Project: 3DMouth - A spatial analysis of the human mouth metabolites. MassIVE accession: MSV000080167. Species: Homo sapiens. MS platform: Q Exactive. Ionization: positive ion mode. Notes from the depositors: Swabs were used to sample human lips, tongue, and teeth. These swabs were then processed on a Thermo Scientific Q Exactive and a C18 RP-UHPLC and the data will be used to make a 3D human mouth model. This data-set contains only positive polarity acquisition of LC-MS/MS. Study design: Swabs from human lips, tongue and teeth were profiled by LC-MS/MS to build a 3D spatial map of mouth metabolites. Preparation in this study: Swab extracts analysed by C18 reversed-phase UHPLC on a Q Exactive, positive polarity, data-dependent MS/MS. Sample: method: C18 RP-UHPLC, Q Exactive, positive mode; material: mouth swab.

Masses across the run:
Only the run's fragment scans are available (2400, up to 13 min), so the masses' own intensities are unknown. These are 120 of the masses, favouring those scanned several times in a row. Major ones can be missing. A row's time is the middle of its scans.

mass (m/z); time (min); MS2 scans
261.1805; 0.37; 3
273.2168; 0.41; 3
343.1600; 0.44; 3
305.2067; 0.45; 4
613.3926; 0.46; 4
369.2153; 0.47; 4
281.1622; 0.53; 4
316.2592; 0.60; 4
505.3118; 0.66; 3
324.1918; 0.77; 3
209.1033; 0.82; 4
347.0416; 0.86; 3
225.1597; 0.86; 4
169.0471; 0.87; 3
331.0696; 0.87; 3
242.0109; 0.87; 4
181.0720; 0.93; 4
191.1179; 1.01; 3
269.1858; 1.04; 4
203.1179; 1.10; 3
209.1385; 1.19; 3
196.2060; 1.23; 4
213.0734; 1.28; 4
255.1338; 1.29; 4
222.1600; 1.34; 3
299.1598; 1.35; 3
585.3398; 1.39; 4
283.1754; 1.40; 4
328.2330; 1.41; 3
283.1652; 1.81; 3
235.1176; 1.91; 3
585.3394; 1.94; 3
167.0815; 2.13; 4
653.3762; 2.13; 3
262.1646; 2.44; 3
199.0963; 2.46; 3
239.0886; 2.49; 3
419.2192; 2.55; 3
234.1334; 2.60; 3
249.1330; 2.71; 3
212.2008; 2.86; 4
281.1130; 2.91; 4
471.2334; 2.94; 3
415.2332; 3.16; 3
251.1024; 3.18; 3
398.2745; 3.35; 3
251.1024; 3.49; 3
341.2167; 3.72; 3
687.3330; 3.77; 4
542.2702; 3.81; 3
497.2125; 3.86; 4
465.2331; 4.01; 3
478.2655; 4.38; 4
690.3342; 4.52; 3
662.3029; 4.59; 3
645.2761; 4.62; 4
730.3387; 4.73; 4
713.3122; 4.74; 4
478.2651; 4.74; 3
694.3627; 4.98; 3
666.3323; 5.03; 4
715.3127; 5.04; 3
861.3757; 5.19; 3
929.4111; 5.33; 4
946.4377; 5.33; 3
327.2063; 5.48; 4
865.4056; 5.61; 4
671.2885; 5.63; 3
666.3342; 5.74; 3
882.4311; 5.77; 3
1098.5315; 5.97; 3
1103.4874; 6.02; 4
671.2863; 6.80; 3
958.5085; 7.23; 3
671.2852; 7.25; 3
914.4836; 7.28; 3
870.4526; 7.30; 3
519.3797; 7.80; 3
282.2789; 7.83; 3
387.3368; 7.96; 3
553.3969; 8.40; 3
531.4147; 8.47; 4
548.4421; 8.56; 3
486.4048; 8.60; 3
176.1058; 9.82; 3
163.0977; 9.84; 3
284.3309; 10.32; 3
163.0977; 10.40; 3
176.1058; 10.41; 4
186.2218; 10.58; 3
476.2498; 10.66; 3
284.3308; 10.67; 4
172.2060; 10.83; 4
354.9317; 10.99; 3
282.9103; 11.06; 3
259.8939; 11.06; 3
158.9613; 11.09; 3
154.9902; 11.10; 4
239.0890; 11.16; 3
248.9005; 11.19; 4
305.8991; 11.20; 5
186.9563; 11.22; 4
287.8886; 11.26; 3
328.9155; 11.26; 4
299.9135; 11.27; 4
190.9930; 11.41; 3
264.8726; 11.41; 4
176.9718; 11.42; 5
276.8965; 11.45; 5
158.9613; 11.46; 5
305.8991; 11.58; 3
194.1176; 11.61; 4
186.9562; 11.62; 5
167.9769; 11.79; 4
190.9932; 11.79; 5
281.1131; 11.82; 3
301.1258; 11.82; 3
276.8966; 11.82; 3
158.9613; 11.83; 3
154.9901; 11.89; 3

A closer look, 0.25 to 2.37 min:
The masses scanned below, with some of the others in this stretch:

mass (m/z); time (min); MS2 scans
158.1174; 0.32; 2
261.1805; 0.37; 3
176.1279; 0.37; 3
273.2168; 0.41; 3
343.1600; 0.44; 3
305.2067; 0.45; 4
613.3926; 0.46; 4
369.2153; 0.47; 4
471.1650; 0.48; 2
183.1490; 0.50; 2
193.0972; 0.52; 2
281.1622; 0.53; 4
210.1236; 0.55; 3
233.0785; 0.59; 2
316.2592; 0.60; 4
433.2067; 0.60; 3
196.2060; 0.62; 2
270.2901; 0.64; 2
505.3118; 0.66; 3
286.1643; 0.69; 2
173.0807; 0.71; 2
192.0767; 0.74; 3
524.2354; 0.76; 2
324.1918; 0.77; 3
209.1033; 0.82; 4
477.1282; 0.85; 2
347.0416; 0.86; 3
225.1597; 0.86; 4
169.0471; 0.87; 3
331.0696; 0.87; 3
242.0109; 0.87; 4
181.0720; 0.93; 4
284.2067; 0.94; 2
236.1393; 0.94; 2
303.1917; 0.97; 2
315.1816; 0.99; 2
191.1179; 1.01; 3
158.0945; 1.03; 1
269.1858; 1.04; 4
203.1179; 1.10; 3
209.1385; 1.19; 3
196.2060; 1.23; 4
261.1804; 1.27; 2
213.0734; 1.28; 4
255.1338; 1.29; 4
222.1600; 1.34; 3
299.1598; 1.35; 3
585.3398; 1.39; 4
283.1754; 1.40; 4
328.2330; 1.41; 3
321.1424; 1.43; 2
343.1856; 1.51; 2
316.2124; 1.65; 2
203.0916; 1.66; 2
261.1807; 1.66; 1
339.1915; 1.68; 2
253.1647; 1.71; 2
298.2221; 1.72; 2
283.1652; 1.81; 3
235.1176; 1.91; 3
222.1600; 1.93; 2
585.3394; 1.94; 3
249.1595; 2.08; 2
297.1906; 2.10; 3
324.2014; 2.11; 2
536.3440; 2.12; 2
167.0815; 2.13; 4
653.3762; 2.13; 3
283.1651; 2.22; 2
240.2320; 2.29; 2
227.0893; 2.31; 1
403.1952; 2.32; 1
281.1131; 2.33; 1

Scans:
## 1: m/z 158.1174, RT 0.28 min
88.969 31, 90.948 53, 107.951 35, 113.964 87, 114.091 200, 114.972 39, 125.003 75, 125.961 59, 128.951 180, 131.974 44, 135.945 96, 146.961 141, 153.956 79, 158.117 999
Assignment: Composition C8H16NO2+; not identified further. A better scan would help confirm this.

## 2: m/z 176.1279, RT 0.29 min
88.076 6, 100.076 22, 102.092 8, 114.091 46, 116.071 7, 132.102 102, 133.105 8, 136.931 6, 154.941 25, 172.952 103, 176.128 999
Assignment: Likely formula C8H17NO3 ([M+H]+, ion C8H18NO3+). Estimated probability 0.79.
Fragment ions:
  176.128: C8H18NO3+ (precursor)
  132.102: C6H14NO2+ (loss of C2H4O)
  116.071: C5H10NO2+ (loss of C3H8O)
  114.091: C6H12NO+ (loss of C2H6O2)
  102.092: C5H12NO+ (loss of C3H6O2)
  100.076: C5H10NO+ (loss of C3H8O2)
  88.076: C4H10NO+ (loss of C4H8O2)
Ranked candidates for C8H18NO3 [M]+:
  2-[4-(2-hydroxyethyl)morpholin-4-ium-4-yl]ethanol, OCC[N+]1(CCO)CCOCC1, p=0.10
  other, p=0.90

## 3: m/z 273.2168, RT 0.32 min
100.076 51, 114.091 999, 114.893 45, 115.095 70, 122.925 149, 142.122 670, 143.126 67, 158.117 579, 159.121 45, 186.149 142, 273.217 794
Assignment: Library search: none. Candidate ion formulas, none certain: C14H29N2O3+, score 0.38.

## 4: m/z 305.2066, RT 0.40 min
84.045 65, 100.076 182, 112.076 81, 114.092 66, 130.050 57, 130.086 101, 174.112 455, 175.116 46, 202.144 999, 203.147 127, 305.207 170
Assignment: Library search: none. Candidate ion formulas, none certain: C14H29N2O5+, score 0.18. Low-mass fragments fit 130.050 C5H8NO3+, 84.045 C4H6NO+.

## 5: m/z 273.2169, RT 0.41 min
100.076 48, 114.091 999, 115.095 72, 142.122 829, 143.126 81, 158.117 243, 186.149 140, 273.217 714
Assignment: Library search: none. Candidate ion formulas, none certain: C14H29N2O3+, score 0.59. Top candidate: [M+H]+ of C14H28N2O3. Under C14H29N2O3+: fragment formulas: 186.149 C10H20NO2+, 158.117 C8H16NO2+, 142.122 C8H16NO+, 114.091 C6H12NO+, 100.076 C5H10NO+.

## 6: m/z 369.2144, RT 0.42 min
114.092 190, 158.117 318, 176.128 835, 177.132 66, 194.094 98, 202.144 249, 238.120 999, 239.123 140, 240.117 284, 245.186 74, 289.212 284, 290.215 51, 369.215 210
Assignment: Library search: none. Candidate ion formulas, none certain: C17H29N4O5+, score 0.13.

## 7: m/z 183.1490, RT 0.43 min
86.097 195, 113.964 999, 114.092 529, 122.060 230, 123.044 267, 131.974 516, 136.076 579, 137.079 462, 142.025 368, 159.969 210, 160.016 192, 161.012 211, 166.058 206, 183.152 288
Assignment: Composition C10H19N2O+; not identified further. A better scan would help confirm this. Much of the strong signal is not assigned to this ion.

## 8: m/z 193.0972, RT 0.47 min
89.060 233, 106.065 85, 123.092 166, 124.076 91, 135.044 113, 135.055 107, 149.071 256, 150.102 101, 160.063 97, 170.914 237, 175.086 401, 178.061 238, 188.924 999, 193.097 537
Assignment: Likely formula C10H12N2O2 ([M+H]+, ion C10H13N2O2+).

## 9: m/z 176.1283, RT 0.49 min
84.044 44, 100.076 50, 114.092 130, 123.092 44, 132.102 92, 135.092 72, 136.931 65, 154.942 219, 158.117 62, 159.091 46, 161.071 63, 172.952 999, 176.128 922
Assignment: Likely formula C8H17NO3 ([M+H]+, ion C8H18NO3+). Much of the strong signal is not assigned to this ion.

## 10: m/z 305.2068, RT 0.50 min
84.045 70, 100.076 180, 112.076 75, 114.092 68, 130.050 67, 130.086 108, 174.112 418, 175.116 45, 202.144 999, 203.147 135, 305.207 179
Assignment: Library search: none. Candidate ion formulas, none certain: C14H29N2O5+, score 0.21. Low-mass fragments fit 130.050 C5H8NO3+, 84.045 C4H6NO+.

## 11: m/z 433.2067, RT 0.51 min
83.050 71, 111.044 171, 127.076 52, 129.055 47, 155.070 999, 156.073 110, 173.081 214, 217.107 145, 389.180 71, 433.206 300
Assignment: Tentatively 1,4,7,14,17,20-hexaoxacyclohexacosane-8,13,21,26-tetrone, O=C1CCCCC(=O)OCCOCCOC(=O)CCCCC(=O)OCCOCCO1 (C20H32O10, [M+H]+). Estimated probability 0.67.
Fragment ions:
  433.206: C20H33O10+ (precursor)
  389.180: C18H29O9+ (loss of C2H4O)
  217.107: C10H17O5+
  173.081: C8H13O4+
  129.055: C6H9O3+
  127.076: C7H11O2+
  111.044: C6H7O2+
  83.050: C5H7O+
Ranked candidates for C20H32O10 [M+H]+:
  1,4,7,14,17,20-hexaoxacyclohexacosane-8,13,21,26-tetrone, O=C1CCCCC(=O)OCCOCCOC(=O)CCCCC(=O)OCCOCCO1, p=0.67
  other, p=0.33

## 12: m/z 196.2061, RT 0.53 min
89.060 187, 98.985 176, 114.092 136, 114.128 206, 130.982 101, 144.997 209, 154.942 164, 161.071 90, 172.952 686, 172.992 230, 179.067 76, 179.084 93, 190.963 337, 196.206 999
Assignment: Ion formula probably C13H26N+. A better scan would help confirm this. Much of the strong signal is not assigned to this ion.

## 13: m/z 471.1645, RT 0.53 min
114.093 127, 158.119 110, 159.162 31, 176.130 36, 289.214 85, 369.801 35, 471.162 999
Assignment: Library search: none. Formula: undetermined. Low-mass fragments fit 158.119 C8H16NO2+, 114.093 C6H12NO+.

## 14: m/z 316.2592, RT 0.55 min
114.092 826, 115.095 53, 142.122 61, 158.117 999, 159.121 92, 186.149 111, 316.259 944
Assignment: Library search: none. Candidate ion formulas, none certain: C16H34N3O3+, score 0.15.

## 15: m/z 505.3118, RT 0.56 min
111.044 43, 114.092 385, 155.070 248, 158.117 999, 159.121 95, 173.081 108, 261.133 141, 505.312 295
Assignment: Ion formula probably C24H45N2O9+. Estimated probability 0.50.
Fragment ions:
  505.312: C24H45N2O9+ (precursor)
  261.133: C12H21O6+
  173.081: C8H13O4+
  158.117: C8H16NO2+
  114.092: C6H12NO+
  111.044: C6H7O2+

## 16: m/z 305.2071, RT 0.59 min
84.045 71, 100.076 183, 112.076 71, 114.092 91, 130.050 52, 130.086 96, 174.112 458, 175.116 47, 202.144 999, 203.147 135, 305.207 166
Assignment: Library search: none. Candidate ion formulas, none certain: C14H29N2O5+, score 0.35. Low-mass fragments fit 130.050 C5H8NO3+, 84.045 C4H6NO+.

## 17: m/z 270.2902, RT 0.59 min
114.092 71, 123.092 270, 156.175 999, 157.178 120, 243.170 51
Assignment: Ion formula probably C16H36N3+. Estimated probability 0.61.
Fragment ions:
  156.175: C10H22N+

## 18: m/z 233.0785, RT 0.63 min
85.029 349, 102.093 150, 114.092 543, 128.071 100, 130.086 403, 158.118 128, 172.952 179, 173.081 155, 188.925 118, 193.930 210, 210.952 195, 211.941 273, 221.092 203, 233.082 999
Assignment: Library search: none. Formula: undetermined. Low-mass fragments fit 85.029 C4H5O2+.

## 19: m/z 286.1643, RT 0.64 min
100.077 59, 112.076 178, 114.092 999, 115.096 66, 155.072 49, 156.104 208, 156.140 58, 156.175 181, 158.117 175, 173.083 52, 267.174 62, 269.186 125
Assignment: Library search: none. Candidate ion formulas, none certain: C14H24NO5+, score 0.24. Low-mass fragments fit 156.175 C10H22N+, 156.140 C9H18NO+, 100.077 C5H10NO+.

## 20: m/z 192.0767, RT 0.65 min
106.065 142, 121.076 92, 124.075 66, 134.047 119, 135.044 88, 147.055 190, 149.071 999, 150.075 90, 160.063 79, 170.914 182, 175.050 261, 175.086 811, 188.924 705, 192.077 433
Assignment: Likely formula C9H9N3O2 ([M+H]+, ion C9H10N3O2+). Estimated probability 0.88.
Fragment ions:
  192.077: C9H10N3O2+ (precursor)
  175.050: C9H7N2O2+ (loss of NH3)
  149.071: C8H9N2O+ (loss of HNCO)
  147.055: C8H7N2O+ (loss of CH3NO)
  134.047: C7H6N2O+•
  124.075: C7H10NO+ (loss of C2N2O)
  121.076: C7H9N2+ (loss of C2HNO2)
  106.065: C7H8N+ (loss of C2H2N2O2)

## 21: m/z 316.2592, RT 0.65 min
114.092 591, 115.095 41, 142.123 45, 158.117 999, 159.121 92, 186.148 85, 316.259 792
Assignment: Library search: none. Candidate ion formulas, none certain: C16H34N3O3+, score 0.12.

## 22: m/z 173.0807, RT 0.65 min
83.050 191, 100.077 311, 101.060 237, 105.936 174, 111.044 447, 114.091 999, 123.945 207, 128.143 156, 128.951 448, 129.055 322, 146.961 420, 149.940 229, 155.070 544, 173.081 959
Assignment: Composition C8H13O4+; not identified further. A better scan would help confirm this. Much of the strong signal is not assigned to this ion.

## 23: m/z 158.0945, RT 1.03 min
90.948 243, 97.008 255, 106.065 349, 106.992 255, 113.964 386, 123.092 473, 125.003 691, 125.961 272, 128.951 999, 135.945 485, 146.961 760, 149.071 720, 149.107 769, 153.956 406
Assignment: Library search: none. Formula: undetermined. Low-mass fragments fit 106.065 C7H8N+.

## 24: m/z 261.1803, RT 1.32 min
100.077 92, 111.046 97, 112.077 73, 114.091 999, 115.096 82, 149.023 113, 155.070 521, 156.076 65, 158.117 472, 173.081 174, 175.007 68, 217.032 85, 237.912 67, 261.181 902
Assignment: Ion formula probably C12H25N2O4+. A better scan would help confirm this. Estimated probability 0.60.
Fragment ions:
  261.181: C12H25N2O4+ (precursor)
  173.081: C8H13O4+ (loss of C4H12N2)
  158.117: C8H16NO2+
  114.091: C6H12NO+
  112.077: C6H10NO+

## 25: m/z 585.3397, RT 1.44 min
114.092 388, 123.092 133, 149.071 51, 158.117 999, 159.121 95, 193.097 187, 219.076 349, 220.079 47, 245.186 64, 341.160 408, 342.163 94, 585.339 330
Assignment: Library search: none. Candidate ion formulas, none certain: C29H49N2O10+, score 0.11. Low-mass fragments fit 123.092 C7H11N2+.

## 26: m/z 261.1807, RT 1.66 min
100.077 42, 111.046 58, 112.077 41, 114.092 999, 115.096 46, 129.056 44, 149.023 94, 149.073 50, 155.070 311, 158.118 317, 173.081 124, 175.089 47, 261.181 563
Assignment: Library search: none. Candidate ion formulas, none certain: C12H25N2O4+, score 0.23.

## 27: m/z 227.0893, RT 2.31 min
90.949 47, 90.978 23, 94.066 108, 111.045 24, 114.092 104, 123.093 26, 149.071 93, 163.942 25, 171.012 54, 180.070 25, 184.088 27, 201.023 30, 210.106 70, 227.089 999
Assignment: Composition C9H16NaO5+; not identified further. This ion alone may not settle the call.

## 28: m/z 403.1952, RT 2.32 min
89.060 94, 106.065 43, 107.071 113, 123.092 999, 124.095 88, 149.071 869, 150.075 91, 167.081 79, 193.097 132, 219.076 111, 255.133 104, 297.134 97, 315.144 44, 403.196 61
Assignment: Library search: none. Formula: undetermined. Low-mass fragments fit 123.092 C7H11N2+, 107.071 C4H11O3+, 89.060 C4H9O2+.

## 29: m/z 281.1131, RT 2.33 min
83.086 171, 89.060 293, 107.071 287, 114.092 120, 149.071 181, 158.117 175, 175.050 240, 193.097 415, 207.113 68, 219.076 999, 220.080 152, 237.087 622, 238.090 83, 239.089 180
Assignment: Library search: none. Candidate ion formulas, none certain: C13H17N2O5+, score 0.20. Neutral losses: C5H8O4 to 149.071. Low-mass fragments fit 107.071 C4H11O3+, 89.060 C4H9O2+, 83.086 C6H11+. Often a marker: 89.060 (polyethylene glycol unit); isomers are possible.

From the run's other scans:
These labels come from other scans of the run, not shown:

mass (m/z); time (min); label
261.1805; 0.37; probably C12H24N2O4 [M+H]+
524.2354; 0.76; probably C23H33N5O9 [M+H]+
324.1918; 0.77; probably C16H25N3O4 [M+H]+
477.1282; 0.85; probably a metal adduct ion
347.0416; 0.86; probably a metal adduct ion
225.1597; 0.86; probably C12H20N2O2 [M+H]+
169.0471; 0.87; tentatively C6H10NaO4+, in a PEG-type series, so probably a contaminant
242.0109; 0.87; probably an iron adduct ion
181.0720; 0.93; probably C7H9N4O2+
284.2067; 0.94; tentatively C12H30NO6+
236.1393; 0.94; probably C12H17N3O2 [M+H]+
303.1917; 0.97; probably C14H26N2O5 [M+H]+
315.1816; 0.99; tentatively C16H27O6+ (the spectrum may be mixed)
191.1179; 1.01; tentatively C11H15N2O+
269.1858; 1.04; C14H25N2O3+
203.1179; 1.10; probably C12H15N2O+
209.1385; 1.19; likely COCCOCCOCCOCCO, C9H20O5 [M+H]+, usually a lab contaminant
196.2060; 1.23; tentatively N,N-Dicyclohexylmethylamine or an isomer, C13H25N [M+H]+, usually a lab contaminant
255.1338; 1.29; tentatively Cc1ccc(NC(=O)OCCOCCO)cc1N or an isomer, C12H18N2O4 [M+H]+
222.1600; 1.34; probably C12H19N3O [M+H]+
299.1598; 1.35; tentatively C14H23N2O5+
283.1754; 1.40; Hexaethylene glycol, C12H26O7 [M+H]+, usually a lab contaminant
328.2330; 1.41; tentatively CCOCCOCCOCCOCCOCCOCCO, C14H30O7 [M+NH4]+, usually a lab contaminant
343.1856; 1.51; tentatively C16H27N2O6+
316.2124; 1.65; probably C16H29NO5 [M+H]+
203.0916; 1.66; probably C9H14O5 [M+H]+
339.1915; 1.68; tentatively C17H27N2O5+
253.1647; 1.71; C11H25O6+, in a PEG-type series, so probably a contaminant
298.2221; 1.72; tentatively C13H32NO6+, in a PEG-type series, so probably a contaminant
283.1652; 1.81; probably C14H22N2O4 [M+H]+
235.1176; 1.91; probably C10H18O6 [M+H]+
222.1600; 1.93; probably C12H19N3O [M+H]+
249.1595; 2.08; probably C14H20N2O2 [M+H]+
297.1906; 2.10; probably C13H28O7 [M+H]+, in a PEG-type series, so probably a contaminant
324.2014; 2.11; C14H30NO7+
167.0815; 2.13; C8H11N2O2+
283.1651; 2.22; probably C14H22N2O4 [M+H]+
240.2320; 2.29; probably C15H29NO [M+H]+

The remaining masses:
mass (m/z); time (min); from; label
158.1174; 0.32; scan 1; probably C8H16NO2+
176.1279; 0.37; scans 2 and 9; probably C8H17NO3 [M+H]+
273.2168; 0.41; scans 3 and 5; not assigned
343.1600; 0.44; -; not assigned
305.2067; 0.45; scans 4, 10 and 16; not assigned
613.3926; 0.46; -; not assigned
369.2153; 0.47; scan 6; not assigned
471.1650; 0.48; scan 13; not assigned
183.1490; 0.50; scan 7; probably C10H19N2O+ (the spectrum may be mixed)
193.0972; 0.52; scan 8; probably C10H12N2O2 [M+H]+
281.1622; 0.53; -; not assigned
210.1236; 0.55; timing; probably [M+NH4]+ of the molecule that gives 193.0972 (C10H12N2O2)
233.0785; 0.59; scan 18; not assigned
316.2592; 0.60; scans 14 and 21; not assigned
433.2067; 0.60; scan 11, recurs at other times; tentatively 1,4,7,14,17,20-hexaoxacyclohexacosane-8,13,21,26-tetrone, C20H32O10 [M+H]+, usually a lab contaminant (perhaps background, or a peak's tail)
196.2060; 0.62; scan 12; tentatively C13H26N+ (the spectrum may be mixed)
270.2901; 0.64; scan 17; tentatively C16H36N3+
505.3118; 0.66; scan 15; tentatively C24H45N2O9+
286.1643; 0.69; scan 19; not assigned
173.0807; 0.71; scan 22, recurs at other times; probably C8H13O4+ (the spectrum may be mixed) (perhaps background, or a peak's tail)
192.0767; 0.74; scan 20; probably C9H9N3O2 [M+H]+
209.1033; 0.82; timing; probably [M+NH4]+ of the molecule that gives 192.0767 (C9H9N3O2)
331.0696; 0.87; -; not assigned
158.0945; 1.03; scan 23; not assigned
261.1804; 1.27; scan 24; tentatively C12H25N2O4+
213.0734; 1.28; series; likely an ethoxylated polymer, one of a series 44.026 Da apart in neutral mass
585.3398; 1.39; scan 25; not assigned
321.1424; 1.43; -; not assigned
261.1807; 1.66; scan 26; not assigned
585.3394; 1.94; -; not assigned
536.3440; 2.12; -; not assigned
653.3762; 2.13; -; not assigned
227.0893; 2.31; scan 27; probably C9H16NaO5+
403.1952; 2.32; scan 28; not assigned
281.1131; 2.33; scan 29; not assigned

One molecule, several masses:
- At 0.52 min, 2 masses probably come from one molecule, C10H12N2O2: 193.0972 [M+H]+ and 210.1236 [M+NH4]+.
- At 0.74 min, 2 masses probably come from one molecule, C9H9N3O2: 192.0767 [M+H]+ and 209.1033 [M+NH4]+.